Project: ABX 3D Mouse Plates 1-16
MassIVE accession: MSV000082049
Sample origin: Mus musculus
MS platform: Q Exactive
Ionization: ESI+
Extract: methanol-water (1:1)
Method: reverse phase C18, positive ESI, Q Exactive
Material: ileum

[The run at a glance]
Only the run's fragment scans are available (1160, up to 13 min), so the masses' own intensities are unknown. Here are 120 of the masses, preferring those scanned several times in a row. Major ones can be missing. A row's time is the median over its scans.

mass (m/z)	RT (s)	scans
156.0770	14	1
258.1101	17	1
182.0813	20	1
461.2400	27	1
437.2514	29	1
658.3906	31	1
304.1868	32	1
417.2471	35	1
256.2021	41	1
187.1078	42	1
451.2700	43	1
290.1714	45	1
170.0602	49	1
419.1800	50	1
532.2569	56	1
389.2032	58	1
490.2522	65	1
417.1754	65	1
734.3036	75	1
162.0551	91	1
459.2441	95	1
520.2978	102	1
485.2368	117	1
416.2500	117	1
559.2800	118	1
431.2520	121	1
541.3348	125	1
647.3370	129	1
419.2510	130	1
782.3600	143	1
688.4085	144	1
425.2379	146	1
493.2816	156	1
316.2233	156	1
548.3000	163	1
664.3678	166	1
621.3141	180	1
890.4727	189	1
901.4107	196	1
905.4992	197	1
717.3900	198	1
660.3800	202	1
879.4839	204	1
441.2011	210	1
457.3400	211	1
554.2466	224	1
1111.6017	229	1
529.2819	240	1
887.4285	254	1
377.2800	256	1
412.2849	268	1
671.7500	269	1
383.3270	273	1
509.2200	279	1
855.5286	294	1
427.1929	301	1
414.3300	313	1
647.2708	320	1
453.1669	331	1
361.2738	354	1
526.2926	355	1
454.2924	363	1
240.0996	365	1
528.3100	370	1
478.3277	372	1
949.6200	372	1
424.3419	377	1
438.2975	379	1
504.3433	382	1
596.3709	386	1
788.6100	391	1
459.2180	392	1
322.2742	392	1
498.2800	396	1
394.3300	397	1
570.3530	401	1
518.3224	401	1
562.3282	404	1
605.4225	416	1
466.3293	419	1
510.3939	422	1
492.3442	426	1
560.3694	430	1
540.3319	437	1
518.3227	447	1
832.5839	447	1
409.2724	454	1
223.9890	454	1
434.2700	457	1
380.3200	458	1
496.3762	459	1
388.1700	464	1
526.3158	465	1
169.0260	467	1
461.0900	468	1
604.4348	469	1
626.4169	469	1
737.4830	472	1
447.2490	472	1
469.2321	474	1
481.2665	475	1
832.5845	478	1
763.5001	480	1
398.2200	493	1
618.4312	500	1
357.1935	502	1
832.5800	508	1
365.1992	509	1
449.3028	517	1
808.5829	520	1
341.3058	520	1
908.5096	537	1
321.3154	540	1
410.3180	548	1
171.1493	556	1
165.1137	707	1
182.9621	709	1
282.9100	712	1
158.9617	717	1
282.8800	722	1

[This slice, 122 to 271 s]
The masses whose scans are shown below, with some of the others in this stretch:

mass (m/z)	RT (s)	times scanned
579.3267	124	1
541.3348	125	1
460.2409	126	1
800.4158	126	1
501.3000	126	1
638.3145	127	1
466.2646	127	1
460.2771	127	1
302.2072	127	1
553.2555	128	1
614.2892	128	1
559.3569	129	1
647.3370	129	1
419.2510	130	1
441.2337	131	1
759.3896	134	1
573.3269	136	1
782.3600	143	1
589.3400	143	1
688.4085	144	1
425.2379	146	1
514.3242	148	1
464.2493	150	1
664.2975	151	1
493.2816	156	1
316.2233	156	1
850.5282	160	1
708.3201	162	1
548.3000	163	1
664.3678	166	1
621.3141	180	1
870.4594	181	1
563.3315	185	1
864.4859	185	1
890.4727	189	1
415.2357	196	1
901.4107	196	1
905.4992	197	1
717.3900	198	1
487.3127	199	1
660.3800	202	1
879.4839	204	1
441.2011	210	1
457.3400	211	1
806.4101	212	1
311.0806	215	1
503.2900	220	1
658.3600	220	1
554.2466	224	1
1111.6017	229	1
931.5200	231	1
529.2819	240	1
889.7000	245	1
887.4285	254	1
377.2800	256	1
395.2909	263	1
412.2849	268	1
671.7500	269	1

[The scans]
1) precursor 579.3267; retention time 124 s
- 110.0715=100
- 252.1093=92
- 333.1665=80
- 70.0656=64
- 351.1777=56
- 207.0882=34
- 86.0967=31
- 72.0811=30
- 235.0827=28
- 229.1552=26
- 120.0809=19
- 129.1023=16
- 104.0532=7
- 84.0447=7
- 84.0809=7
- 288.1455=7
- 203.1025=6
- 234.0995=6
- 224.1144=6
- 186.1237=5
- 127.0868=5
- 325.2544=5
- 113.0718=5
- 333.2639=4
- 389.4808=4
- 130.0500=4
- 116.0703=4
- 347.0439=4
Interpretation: C26H43N8O7+; most likely C26H42N8O7 as [M+H]+. No structure assigned. (p = 0.99).
Peak formulas, by exact mass:
- 351.1777 C15H23N6O4+
- 333.2639 C18H37O5+
- 234.0995 C10H12N5O2+
- 229.1552 C11H21N2O3+
- 224.1144 C9H14N5O2+
- 207.0882 C9H11N4O2+
- 203.1025 C8H15N2O4+
- 186.1237 C8H16N3O2+
- 130.0500 C5H8NO3+
- 127.0868 C6H11N2O+
- 120.0809 C8H10N+
- 116.0703 C5H10NO2+
- 113.0718 C5H9N2O+
- 110.0715 C5H8N3+
- 86.0967 C5H12N+
- 84.0809 C5H10N+
- 84.0447 C4H6NO+
- 72.0811 C4H10N+
- 70.0656 C4H8N+

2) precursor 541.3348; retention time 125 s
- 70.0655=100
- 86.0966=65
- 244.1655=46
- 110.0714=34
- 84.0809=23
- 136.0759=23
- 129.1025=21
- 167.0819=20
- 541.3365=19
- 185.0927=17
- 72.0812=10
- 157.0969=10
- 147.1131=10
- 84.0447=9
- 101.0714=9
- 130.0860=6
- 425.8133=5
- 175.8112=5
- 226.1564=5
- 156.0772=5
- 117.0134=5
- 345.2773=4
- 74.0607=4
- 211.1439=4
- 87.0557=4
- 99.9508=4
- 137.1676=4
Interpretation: C25H45N6O7+; most likely C25H44N6O7 as [M+H]+. No structure assigned. (p = 0.81).
Peak formulas, by exact mass:
- 541.3365 C25H45N6O7+ (precursor)
- 345.2773 C19H33N6+
- 244.1655 C11H22N3O3+
- 211.1439 C11H19N2O2+
- 185.0927 C8H13N2O3+
- 167.0819 C8H11N2O2+
- 157.0969 C7H13N2O2+
- 156.0772 C6H10N3O2+
- 147.1131 C6H15N2O2+
- 136.0759 C8H10NO+
- 130.0860 C6H12NO2+
- 110.0714 C5H8N3+
- 101.0714 C4H9N2O+
- 87.0557 C3H7N2O+
- 86.0966 C5H12N+
- 84.0809 C5H10N+
- 84.0447 C4H6NO+
- 74.0607 C3H8NO+
- 72.0812 C4H10N+
- 70.0655 C4H8N+

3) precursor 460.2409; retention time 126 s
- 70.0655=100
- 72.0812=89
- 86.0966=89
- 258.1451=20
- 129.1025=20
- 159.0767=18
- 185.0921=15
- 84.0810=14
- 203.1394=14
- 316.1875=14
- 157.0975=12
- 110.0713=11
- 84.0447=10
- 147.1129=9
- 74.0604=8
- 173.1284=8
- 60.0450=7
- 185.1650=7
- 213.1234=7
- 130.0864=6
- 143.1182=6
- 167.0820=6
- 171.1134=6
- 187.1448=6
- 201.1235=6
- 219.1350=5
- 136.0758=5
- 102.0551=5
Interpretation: C19H34N5O8+; most likely C19H33N5O8 as [M+H]+. No structure assigned. A better scan would help confirm this. (p = 0.85).
Peak formulas, by exact mass:
- 316.1875 C14H26N3O5+
- 258.1451 C11H20N3O4+
- 219.1350 C9H19N2O4+
- 213.1234 C10H17N2O3+
- 203.1394 C9H19N2O3+
- 201.1235 C9H17N2O3+
- 187.1448 C9H19N2O2+
- 185.1650 C10H21N2O+
- 185.0921 C8H13N2O3+
- 173.1284 C8H17N2O2+
- 171.1134 C8H15N2O2+
- 167.0820 C8H11N2O2+
- 159.0767 C6H11N2O3+
- 157.0975 C7H13N2O2+
- 147.1129 C6H15N2O2+
- 143.1182 C7H15N2O+
- 136.0758 C8H10NO+
- 130.0864 C6H12NO2+
- 110.0713 C5H8N3+
- 102.0551 C4H8NO2+
- 86.0966 C5H12N+
- 84.0810 C5H10N+
- 84.0447 C4H6NO+
- 74.0604 C3H8NO+
- 72.0812 C4H10N+
- 70.0655 C4H8N+
- 60.0450 C2H6NO+

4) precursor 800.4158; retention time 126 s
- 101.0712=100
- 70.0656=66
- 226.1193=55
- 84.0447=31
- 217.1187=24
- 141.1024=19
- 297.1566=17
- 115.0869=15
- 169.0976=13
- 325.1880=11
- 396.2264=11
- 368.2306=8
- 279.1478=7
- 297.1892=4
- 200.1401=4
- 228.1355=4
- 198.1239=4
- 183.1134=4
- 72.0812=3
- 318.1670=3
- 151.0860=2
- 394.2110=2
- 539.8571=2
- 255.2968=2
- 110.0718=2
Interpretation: Tentative composition C34H58N9O13+. (p = 0.59).
Peak formulas, by exact mass:
- 297.1892 C9H25N6O5+
- 228.1355 C10H18N3O3+
- 226.1193 C10H16N3O3+
- 217.1187 C9H17N2O4+
- 200.1401 C9H18N3O2+
- 198.1239 C9H16N3O2+
- 169.0976 C8H13N2O2+
- 141.1024 C7H13N2O+
- 115.0869 C5H11N2O+
- 101.0712 C4H9N2O+
- 84.0447 C4H6NO+
- 70.0656 C4H8N+

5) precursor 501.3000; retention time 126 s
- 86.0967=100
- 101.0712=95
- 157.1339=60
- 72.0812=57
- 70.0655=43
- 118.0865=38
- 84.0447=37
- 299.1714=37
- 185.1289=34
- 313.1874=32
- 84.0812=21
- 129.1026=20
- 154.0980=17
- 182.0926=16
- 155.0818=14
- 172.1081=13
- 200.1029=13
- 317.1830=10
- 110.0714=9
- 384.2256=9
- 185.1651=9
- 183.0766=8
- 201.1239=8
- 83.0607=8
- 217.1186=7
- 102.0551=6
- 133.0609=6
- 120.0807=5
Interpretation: Low-mass fragments fit 172.1081 C7H14N3O2+, 157.1339 C8H17N2O+, 155.0818 C7H11N2O2+, 120.0807 C8H10N+, 118.0865 C5H12NO2+, 110.0714 C5H8N3+, 102.0551 C4H8NO2+, 101.0712 C4H9N2O+, 86.0967 C5H12N+, 84.0812 C5H10N+, 84.0447 C4H6NO+, 83.0607 C4H7N2+, 72.0812 C4H10N+, 70.0655 C4H8N+. Commonly read as 86.0967 (leucine or isoleucine immonium), 84.0812 (lysine or pipecolate immonium), 84.0447 (glutamate or glutamine fragment), though other structures fit. Formula: undetermined. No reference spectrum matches.

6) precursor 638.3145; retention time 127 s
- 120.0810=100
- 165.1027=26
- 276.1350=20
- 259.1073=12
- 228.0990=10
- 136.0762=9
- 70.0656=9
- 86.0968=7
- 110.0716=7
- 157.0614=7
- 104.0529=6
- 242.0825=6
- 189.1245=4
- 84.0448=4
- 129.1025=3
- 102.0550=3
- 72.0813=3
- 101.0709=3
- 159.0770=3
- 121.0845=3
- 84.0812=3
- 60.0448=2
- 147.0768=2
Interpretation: Tentative composition C28H44N7O10+. (p = 0.54).
Ranked candidates for C28H43N7O10 [M+H]+:
- CC(NC(=O)C(CO)NC(=O)C(CO)NC(=O)C(CCC(N)=O)NC(=O)C(N)Cc1ccccc1)C(=O)NC(C(=O)O)C(C)C (in silico), p=11%
- none of these, p=89%
Peak formulas, by exact mass:
- 276.1350 C14H18N3O3+
- 259.1073 C14H15N2O3+
- 242.0825 C14H12NO3+
- 165.1027 C9H13N2O+
- 157.0614 C6H9N2O3+
- 136.0762 C8H10NO+
- 120.0810 C8H10N+
- 110.0716 C5H8N3+
- 86.0968 C5H12N+
- 70.0656 C4H8N+

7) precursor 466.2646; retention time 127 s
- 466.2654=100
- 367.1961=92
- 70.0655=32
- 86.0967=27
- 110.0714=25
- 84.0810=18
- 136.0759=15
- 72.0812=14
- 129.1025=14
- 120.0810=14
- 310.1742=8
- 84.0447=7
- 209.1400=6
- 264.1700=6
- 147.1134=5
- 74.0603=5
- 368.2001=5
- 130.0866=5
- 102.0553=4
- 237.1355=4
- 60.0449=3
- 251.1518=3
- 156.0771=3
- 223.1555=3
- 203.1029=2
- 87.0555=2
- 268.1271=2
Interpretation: C20H37N5NaO6+; most likely C20H37N5O6 as [M+Na]+. No structure assigned. (p = 0.75).
Peak formulas, by exact mass:
- 466.2654 C20H37N5NaO6+ (precursor)
- 367.1961 C15H28N4NaO5+ (loss of C5H9NO)
- 310.1742 C13H25N3NaO4+
- 237.1355 C11H17N4O2+
- 209.1400 C10H17N4O+
- 147.1134 C6H15N2O2+
- 136.0759 C8H10NO+
- 130.0866 C6H12NO2+
- 120.0810 C8H10N+
- 110.0714 C5H8N3+
- 102.0553 C4H8NO2+
- 86.0967 C5H12N+
- 84.0810 C5H10N+
- 84.0447 C4H6NO+
- 74.0603 C3H8NO+
- 72.0812 C4H10N+
- 70.0655 C4H8N+

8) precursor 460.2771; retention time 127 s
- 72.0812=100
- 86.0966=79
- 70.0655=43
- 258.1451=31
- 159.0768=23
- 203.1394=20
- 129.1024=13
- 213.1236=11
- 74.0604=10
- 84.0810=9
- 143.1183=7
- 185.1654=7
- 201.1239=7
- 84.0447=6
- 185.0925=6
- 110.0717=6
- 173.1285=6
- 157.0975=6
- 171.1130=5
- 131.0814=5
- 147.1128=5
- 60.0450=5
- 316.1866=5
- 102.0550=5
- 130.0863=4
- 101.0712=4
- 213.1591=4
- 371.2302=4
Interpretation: C20H38N5O7+; most likely C20H37N5O7 as [M+H]+. No structure assigned. A better scan would help confirm this. (p = 0.92).
Peak formulas, by exact mass:
- 371.2302 C17H31N4O5+ (loss of C3H7NO2)
- 316.1866 C14H26N3O5+
- 258.1451 C11H20N3O4+
- 213.1236 C10H17N2O3+
- 203.1394 C9H19N2O3+
- 201.1239 C9H17N2O3+
- 185.1654 C10H21N2O+
- 185.0925 C8H13N2O3+
- 173.1285 C8H17N2O2+
- 171.1130 C8H15N2O2+
- 159.0768 C6H11N2O3+
- 157.0975 C7H13N2O2+
- 147.1128 C6H15N2O2+
- 143.1183 C7H15N2O+
- 131.0814 C5H11N2O2+
- 130.0863 C6H12NO2+
- 110.0717 C5H8N3+
- 102.0550 C4H8NO2+
- 101.0712 C4H9N2O+
- 86.0966 C5H12N+
- 84.0810 C5H10N+
- 84.0447 C4H6NO+
- 74.0604 C3H8NO+
- 72.0812 C4H10N+
- 70.0655 C4H8N+
- 60.0450 C2H6NO+

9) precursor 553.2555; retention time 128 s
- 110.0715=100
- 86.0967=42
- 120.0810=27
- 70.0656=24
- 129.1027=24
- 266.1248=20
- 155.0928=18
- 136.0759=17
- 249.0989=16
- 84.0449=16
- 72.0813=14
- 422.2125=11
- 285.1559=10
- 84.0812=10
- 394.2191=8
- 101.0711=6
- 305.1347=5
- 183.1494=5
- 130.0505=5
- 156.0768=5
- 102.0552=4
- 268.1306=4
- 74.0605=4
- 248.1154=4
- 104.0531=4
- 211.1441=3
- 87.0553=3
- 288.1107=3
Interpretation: Tentative composition C23H37N8O6S+. (p = 0.83).
Peak formulas, by exact mass:
- 394.2191 C17H28N7O4+
- 285.1559 C12H21N4O4+
- 266.1248 C11H16N5O3+
- 249.0989 C11H13N4O3+
- 183.1494 C10H19N2O+
- 156.0768 C6H10N3O2+
- 155.0928 C6H11N4O+
- 136.0759 C8H10NO+
- 130.0505 C5H8NO3+
- 120.0810 C8H10N+
- 110.0715 C5H8N3+
- 102.0552 C4H8NO2+
- 101.0711 C4H9N2O+
- 86.0967 C5H12N+
- 84.0812 C5H10N+
- 84.0449 C4H6NO+
- 74.0605 C3H8NO+
- 72.0813 C4H10N+
- 70.0656 C4H8N+

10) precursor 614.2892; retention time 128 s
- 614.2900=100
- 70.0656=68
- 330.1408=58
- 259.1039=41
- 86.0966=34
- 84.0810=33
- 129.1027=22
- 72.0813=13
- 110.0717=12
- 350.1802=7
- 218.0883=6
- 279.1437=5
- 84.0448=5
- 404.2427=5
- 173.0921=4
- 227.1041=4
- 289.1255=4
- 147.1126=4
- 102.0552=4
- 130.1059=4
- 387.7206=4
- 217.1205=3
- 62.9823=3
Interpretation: Low-mass fragments fit 173.0921 C7H13N2O3+, 147.1126 C6H15N2O2+, 102.0552 C4H8NO2+, 86.0966 C5H12N+, 84.0810 C5H10N+, 84.0448 C4H6NO+, 72.0813 C4H10N+, 70.0656 C4H8N+. Commonly read as 86.0966 (leucine or isoleucine immonium), 84.0810 (lysine or pipecolate immonium), 70.0656 (proline immonium), though other structures fit. Formula: undetermined. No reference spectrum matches.

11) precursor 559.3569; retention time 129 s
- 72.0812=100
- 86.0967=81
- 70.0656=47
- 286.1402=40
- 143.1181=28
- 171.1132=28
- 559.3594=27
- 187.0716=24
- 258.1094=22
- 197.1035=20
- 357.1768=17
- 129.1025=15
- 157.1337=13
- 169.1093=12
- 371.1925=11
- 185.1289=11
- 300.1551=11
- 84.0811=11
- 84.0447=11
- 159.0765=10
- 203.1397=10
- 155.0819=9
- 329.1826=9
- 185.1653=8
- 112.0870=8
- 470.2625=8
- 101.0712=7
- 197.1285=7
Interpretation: Low-mass fragments fit 171.1132 C8H15N2O2+, 159.0765 C6H11N2O3+, 157.1337 C8H17N2O+, 155.0819 C7H11N2O2+, 143.1181 C7H15N2O+, 112.0870 C5H10N3+, 101.0712 C4H9N2O+, 86.0967 C5H12N+, 84.0811 C5H10N+, 84.0447 C4H6NO+, 72.0812 C4H10N+, 70.0656 C4H8N+. Commonly read as 86.0967 (leucine or isoleucine immonium), 70.0656 (proline immonium), though other structures fit. Formula: undetermined. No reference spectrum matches.

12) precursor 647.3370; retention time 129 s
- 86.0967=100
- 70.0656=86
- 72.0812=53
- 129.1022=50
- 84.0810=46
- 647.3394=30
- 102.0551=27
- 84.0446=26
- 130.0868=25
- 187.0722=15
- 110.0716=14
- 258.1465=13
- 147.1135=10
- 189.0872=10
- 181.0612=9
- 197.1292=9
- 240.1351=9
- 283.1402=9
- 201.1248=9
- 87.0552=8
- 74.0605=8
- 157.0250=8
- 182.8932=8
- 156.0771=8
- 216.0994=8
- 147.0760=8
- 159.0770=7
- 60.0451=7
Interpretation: Low-mass fragments fit 159.0770 C6H11N2O3+, 156.0771 C6H10N3O2+, 147.1135 C6H15N2O2+, 147.0760 C5H11N2O3+, 130.0868 C6H12NO2+, 110.0716 C5H8N3+, 102.0551 C4H8NO2+, 87.0552 C3H7N2O+, 86.0967 C5H12N+, 84.0810 C5H10N+, 84.0446 C4H6NO+, 74.0605 C3H8NO+, 72.0812 C4H10N+, 70.0656 C4H8N+, 60.0451 C2H6NO+. Commonly read as 86.0967 (leucine or isoleucine immonium), 84.0810 (lysine or pipecolate immonium), 84.0446 (glutamate or glutamine fragment), though other structures fit. Formula: undetermined. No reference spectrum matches.

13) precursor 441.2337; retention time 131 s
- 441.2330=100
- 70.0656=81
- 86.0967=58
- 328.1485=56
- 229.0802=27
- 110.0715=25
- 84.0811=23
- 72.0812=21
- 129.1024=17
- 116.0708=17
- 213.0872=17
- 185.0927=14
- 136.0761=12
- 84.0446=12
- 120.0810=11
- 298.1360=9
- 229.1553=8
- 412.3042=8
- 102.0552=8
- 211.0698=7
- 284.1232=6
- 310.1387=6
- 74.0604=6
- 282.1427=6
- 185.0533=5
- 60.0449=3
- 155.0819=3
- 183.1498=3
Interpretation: Tentative composition C18H34N4NaO7+. (p = 0.51).
Peak formulas, by exact mass:
- 441.2330 C18H34N4NaO7+ (precursor)
- 328.1485 C12H23N3NaO6+
- 310.1387 C12H21N3NaO5+
- 284.1232 C10H19N3NaO5+
- 282.1427 C11H21N3NaO4+
- 229.1553 C11H21N2O3+
- 229.0802 C7H14N2NaO5+
- 213.0872 C9H13N2O4+
- 211.0698 C7H12N2NaO4+
- 185.0927 C8H13N2O3+
- 185.0533 C5H10N2NaO4+
- 136.0761 C8H10NO+
- 120.0810 C8H10N+
- 116.0708 C5H10NO2+
- 110.0715 C5H8N3+
- 102.0552 C4H8NO2+
- 86.0967 C5H12N+
- 84.0811 C5H10N+
- 84.0446 C4H6NO+
- 74.0604 C3H8NO+
- 72.0812 C4H10N+
- 70.0656 C4H8N+

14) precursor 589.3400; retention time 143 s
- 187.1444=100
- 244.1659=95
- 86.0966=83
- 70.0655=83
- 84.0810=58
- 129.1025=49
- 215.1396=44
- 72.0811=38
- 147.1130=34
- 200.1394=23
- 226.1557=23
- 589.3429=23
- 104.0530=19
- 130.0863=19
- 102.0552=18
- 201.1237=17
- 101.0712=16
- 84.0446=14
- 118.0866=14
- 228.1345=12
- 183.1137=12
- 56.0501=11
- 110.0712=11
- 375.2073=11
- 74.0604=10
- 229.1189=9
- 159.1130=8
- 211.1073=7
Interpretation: C26H49N6O7S+; most likely C26H48N6O7S as [M+H]+. No structure assigned. (p = 0.97). Class: Polypeptides.
Peak formulas, by exact mass:
- 589.3429 C26H49N6O7S+ (precursor)
- 375.2073 C16H31N4O4S+
- 244.1659 C11H22N3O3+
- 229.1189 C10H17N2O4+
- 228.1345 C10H18N3O3+
- 226.1557 C11H20N3O2+
- 215.1396 C10H19N2O3+
- 211.1073 C10H15N2O3+
- 201.1237 C9H17N2O3+
- 200.1394 C9H18N3O2+
- 187.1444 C9H19N2O2+
- 183.1137 C9H15N2O2+
- 159.1130 C7H15N2O2+
- 147.1130 C6H15N2O2+
- 130.0863 C6H12NO2+
- 118.0866 C5H12NO2+
- 110.0712 C5H8N3+
- 104.0530 C4H10NS+
- 102.0552 C4H8NO2+
- 101.0712 C4H9N2O+
- 86.0966 C5H12N+
- 84.0810 C5H10N+
- 84.0446 C4H6NO+
- 74.0604 C3H8NO+
- 72.0811 C4H10N+
- 70.0655 C4H8N+
- 56.0501 C3H6N+

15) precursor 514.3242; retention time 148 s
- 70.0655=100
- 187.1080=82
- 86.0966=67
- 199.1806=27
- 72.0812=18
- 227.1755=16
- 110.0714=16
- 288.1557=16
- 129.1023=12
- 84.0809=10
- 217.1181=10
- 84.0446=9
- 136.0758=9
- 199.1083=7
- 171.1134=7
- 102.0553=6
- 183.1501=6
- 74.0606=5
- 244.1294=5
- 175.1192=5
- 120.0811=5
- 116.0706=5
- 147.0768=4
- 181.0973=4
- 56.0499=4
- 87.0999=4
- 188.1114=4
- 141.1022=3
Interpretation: C24H44N5O7+; most likely C24H43N5O7 as [M+H]+. No structure assigned. (p = 0.99). Class: Polypeptides.
Peak formulas, by exact mass:
- 288.1557 C12H22N3O5+
- 244.1294 C10H18N3O4+
- 227.1755 C12H23N2O2+
- 217.1181 C9H17N2O4+
- 199.1806 C11H23N2O+
- 199.1083 C9H15N2O3+
- 187.1080 C8H15N2O3+
- 183.1501 C10H19N2O+
- 175.1192 C6H15N4O2+
- 171.1134 C8H15N2O2+
- 136.0758 C8H10NO+
- 120.0811 C8H10N+
- 116.0706 C5H10NO2+
- 110.0714 C5H8N3+
- 102.0553 C4H8NO2+
- 86.0966 C5H12N+
- 84.0809 C5H10N+
- 84.0446 C4H6NO+
- 74.0606 C3H8NO+
- 72.0812 C4H10N+
- 70.0655 C4H8N+

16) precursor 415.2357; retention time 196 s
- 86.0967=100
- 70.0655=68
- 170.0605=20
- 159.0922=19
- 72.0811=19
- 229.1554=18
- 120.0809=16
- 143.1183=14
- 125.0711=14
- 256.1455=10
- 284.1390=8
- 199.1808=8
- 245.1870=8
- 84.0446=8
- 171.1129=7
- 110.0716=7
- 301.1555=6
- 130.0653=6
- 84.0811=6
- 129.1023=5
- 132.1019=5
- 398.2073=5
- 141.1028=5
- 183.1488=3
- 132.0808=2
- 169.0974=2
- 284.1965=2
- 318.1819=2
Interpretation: C22H31N4O4+; most likely C22H30N4O4 as [M+H]+. No structure assigned. (p = 0.97).
Ranked candidates for C22H30N4O4 [M+H]+:
- CCC(C)C(NC(=O)C1CCCN1C(=O)C(N)Cc1c[nH]c2ccccc12)C(=O)O, p=49%
- CC(C)CC(NC(=O)C1CCCN1C(=O)C(N)Cc1c[nH]c2ccccc12)C(=O)O, p=5%
- none of these, p=46%
Peak formulas, by exact mass:
- 398.2073 C22H28N3O4+ (loss of NH3)
- 301.1555 C17H21N2O3+
- 284.1390 C16H18N3O2+
- 256.1455 C15H18N3O+
- 245.1870 C12H25N2O3+
- 229.1554 C11H21N2O3+
- 199.1808 C11H23N2O+
- 171.1129 C8H15N2O2+
- 170.0605 C11H8NO+
- 159.0922 C10H11N2+
- 143.1183 C7H15N2O+
- 141.1028 C7H13N2O+
- 132.1019 C6H14NO2+
- 130.0653 C9H8N+
- 125.0711 C6H9N2O+
- 120.0809 C8H10N+
- 110.0716 C5H8N3+
- 86.0967 C5H12N+
- 84.0811 C5H10N+
- 84.0446 C4H6NO+
- 72.0811 C4H10N+
- 70.0655 C4H8N+

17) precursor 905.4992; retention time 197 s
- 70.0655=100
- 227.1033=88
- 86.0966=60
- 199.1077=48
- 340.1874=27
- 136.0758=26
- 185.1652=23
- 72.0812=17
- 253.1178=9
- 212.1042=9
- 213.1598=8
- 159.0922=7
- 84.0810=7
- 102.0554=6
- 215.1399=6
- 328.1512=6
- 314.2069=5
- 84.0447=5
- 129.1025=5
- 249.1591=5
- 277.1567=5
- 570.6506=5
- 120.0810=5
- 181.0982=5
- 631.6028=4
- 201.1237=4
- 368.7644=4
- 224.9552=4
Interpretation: Low-mass fragments fit 159.0922 C10H11N2+, 136.0758 C8H10NO+, 102.0554 C4H8NO2+, 86.0966 C5H12N+, 84.0810 C5H10N+, 84.0447 C4H6NO+, 72.0812 C4H10N+, 70.0655 C4H8N+. Commonly read as 136.0758 (tyrosine immonium), 86.0966 (leucine or isoleucine immonium), 70.0655 (proline immonium), though other structures fit. Formula: undetermined. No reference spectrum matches.

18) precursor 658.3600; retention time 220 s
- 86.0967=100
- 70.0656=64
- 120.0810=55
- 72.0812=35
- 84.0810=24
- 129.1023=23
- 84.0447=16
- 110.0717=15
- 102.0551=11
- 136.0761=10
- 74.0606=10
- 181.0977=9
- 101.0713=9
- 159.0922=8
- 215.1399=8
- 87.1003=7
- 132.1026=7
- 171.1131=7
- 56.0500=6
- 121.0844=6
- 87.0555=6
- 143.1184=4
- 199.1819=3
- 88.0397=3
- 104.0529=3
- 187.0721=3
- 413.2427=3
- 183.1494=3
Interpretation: Low-mass fragments fit 171.1131 C8H15N2O2+, 159.0922 C10H11N2+, 136.0761 C8H10NO+, 132.1026 C6H14NO2+, 120.0810 C8H10N+, 102.0551 C4H8NO2+, 101.0713 C4H9N2O+, 87.0555 C3H7N2O+, 86.0967 C5H12N+, 84.0810 C5H10N+, 84.0447 C4H6NO+, 74.0606 C3H8NO+, 72.0812 C4H10N+, 70.0656 C4H8N+, 56.0500 C3H6N+. Commonly read as 120.0810 (phenylalanine immonium), 86.0967 (leucine or isoleucine immonium), 84.0810 (lysine or pipecolate immonium), though other structures fit. Formula: undetermined. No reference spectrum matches.

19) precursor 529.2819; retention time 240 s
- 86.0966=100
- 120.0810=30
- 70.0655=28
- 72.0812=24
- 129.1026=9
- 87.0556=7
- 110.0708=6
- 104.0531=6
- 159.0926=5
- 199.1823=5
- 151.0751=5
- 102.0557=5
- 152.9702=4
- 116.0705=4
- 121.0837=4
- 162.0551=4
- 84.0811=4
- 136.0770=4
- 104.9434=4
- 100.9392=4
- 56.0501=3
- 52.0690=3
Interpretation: Low-mass fragments fit 159.0926 C10H11N2+, 120.0810 C8H10N+, 110.0708 C5H8N3+, 87.0556 C3H7N2O+, 86.0966 C5H12N+, 72.0812 C4H10N+, 70.0655 C4H8N+. Commonly read as 120.0810 (phenylalanine immonium), 86.0966 (leucine or isoleucine immonium), 70.0655 (proline immonium), though other structures fit. Formula: undetermined. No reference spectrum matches.

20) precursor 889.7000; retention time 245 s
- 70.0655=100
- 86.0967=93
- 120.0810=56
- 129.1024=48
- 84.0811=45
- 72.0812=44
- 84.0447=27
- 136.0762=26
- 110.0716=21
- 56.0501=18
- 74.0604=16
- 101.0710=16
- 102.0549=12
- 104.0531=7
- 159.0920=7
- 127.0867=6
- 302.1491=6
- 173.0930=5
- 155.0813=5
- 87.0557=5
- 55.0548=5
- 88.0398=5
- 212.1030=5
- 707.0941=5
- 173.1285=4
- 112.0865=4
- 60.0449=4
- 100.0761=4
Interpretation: Low-mass fragments fit 159.0920 C10H11N2+, 136.0762 C8H10NO+, 127.0867 C6H11N2O+, 120.0810 C8H10N+, 110.0716 C5H8N3+, 102.0549 C4H8NO2+, 101.0710 C4H9N2O+, 87.0557 C3H7N2O+, 86.0967 C5H12N+, 84.0811 C5H10N+, 84.0447 C4H6NO+, 74.0604 C3H8NO+, 72.0812 C4H10N+, 70.0655 C4H8N+, 56.0501 C3H6N+. Commonly read as 136.0762 (tyrosine immonium), 120.0810 (phenylalanine immonium), 110.0716 (histidine immonium), though other structures fit. Formula: undetermined. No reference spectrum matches.

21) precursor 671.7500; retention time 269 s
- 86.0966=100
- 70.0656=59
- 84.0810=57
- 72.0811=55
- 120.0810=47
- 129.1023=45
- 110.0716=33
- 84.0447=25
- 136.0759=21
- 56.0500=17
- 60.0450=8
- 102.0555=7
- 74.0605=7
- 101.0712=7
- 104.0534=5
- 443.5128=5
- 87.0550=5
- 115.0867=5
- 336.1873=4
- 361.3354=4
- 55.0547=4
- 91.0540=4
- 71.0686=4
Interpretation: Low-mass fragments fit 136.0759 C8H10NO+, 120.0810 C8H10N+, 110.0716 C5H8N3+, 102.0555 C4H8NO2+, 101.0712 C4H9N2O+, 87.0550 C3H7N2O+, 86.0966 C5H12N+, 84.0810 C5H10N+, 84.0447 C4H6NO+, 74.0605 C3H8NO+, 72.0811 C4H10N+, 70.0656 C4H8N+, 60.0450 C2H6NO+, 56.0500 C3H6N+. Commonly read as 136.0759 (tyrosine immonium), 120.0810 (phenylalanine immonium), 110.0716 (histidine immonium), though other structures fit. Formula: undetermined. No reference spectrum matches.

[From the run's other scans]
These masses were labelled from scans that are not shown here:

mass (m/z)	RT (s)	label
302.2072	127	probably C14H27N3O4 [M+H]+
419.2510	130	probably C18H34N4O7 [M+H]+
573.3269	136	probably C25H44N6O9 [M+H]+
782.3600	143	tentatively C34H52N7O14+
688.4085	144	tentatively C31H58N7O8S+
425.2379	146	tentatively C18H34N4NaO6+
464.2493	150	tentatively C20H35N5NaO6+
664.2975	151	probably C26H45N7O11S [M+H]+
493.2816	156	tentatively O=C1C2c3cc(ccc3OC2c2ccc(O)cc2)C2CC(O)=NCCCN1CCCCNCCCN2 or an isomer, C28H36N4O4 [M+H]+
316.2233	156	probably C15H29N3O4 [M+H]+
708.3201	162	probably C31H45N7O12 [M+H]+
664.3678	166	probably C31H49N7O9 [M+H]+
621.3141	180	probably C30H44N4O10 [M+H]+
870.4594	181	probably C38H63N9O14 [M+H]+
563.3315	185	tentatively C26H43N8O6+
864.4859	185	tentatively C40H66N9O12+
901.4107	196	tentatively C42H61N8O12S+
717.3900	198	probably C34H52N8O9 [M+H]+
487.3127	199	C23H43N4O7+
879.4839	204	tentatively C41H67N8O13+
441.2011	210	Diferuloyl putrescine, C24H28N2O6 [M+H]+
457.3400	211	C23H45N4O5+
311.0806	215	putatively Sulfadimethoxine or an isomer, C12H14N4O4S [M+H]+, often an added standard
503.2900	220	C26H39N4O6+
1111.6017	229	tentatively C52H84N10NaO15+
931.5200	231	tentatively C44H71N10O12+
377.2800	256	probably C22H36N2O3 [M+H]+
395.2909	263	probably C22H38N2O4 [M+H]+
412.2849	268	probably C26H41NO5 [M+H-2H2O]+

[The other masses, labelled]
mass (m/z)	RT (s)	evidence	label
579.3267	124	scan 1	probably C26H42N8O7 [M+H]+
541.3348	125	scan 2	probably C25H44N6O7 [M+H]+
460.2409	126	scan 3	probably C19H33N5O8 [M+H]+
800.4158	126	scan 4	tentatively C34H58N9O13+
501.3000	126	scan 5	unassigned
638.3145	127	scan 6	tentatively C28H44N7O10+
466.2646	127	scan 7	probably C20H37N5O6 [M+Na]+
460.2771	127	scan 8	probably C20H37N5O7 [M+H]+
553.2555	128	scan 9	tentatively C23H37N8O6S+
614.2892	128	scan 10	unassigned
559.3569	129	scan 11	unassigned
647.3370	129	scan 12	unassigned
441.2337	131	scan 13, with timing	probably [M+Na]+ of the molecule that gives 419.2510 (C18H34N4O7)
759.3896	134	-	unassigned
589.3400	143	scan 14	probably C26H48N6O7S [M+H]+
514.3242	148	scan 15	probably C24H43N5O7 [M+H]+
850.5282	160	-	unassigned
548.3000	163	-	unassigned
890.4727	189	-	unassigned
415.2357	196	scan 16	probably C22H30N4O4 [M+H]+
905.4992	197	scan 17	unassigned
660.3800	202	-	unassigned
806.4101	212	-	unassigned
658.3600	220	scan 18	unassigned
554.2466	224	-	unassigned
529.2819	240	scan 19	unassigned
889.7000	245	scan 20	unassigned
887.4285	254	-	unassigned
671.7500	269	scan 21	unassigned

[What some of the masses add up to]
- At 130 s, 2 masses probably come from one molecule, C18H34N4O7: 419.2510 [M+H]+ and 441.2337 [M+Na]+.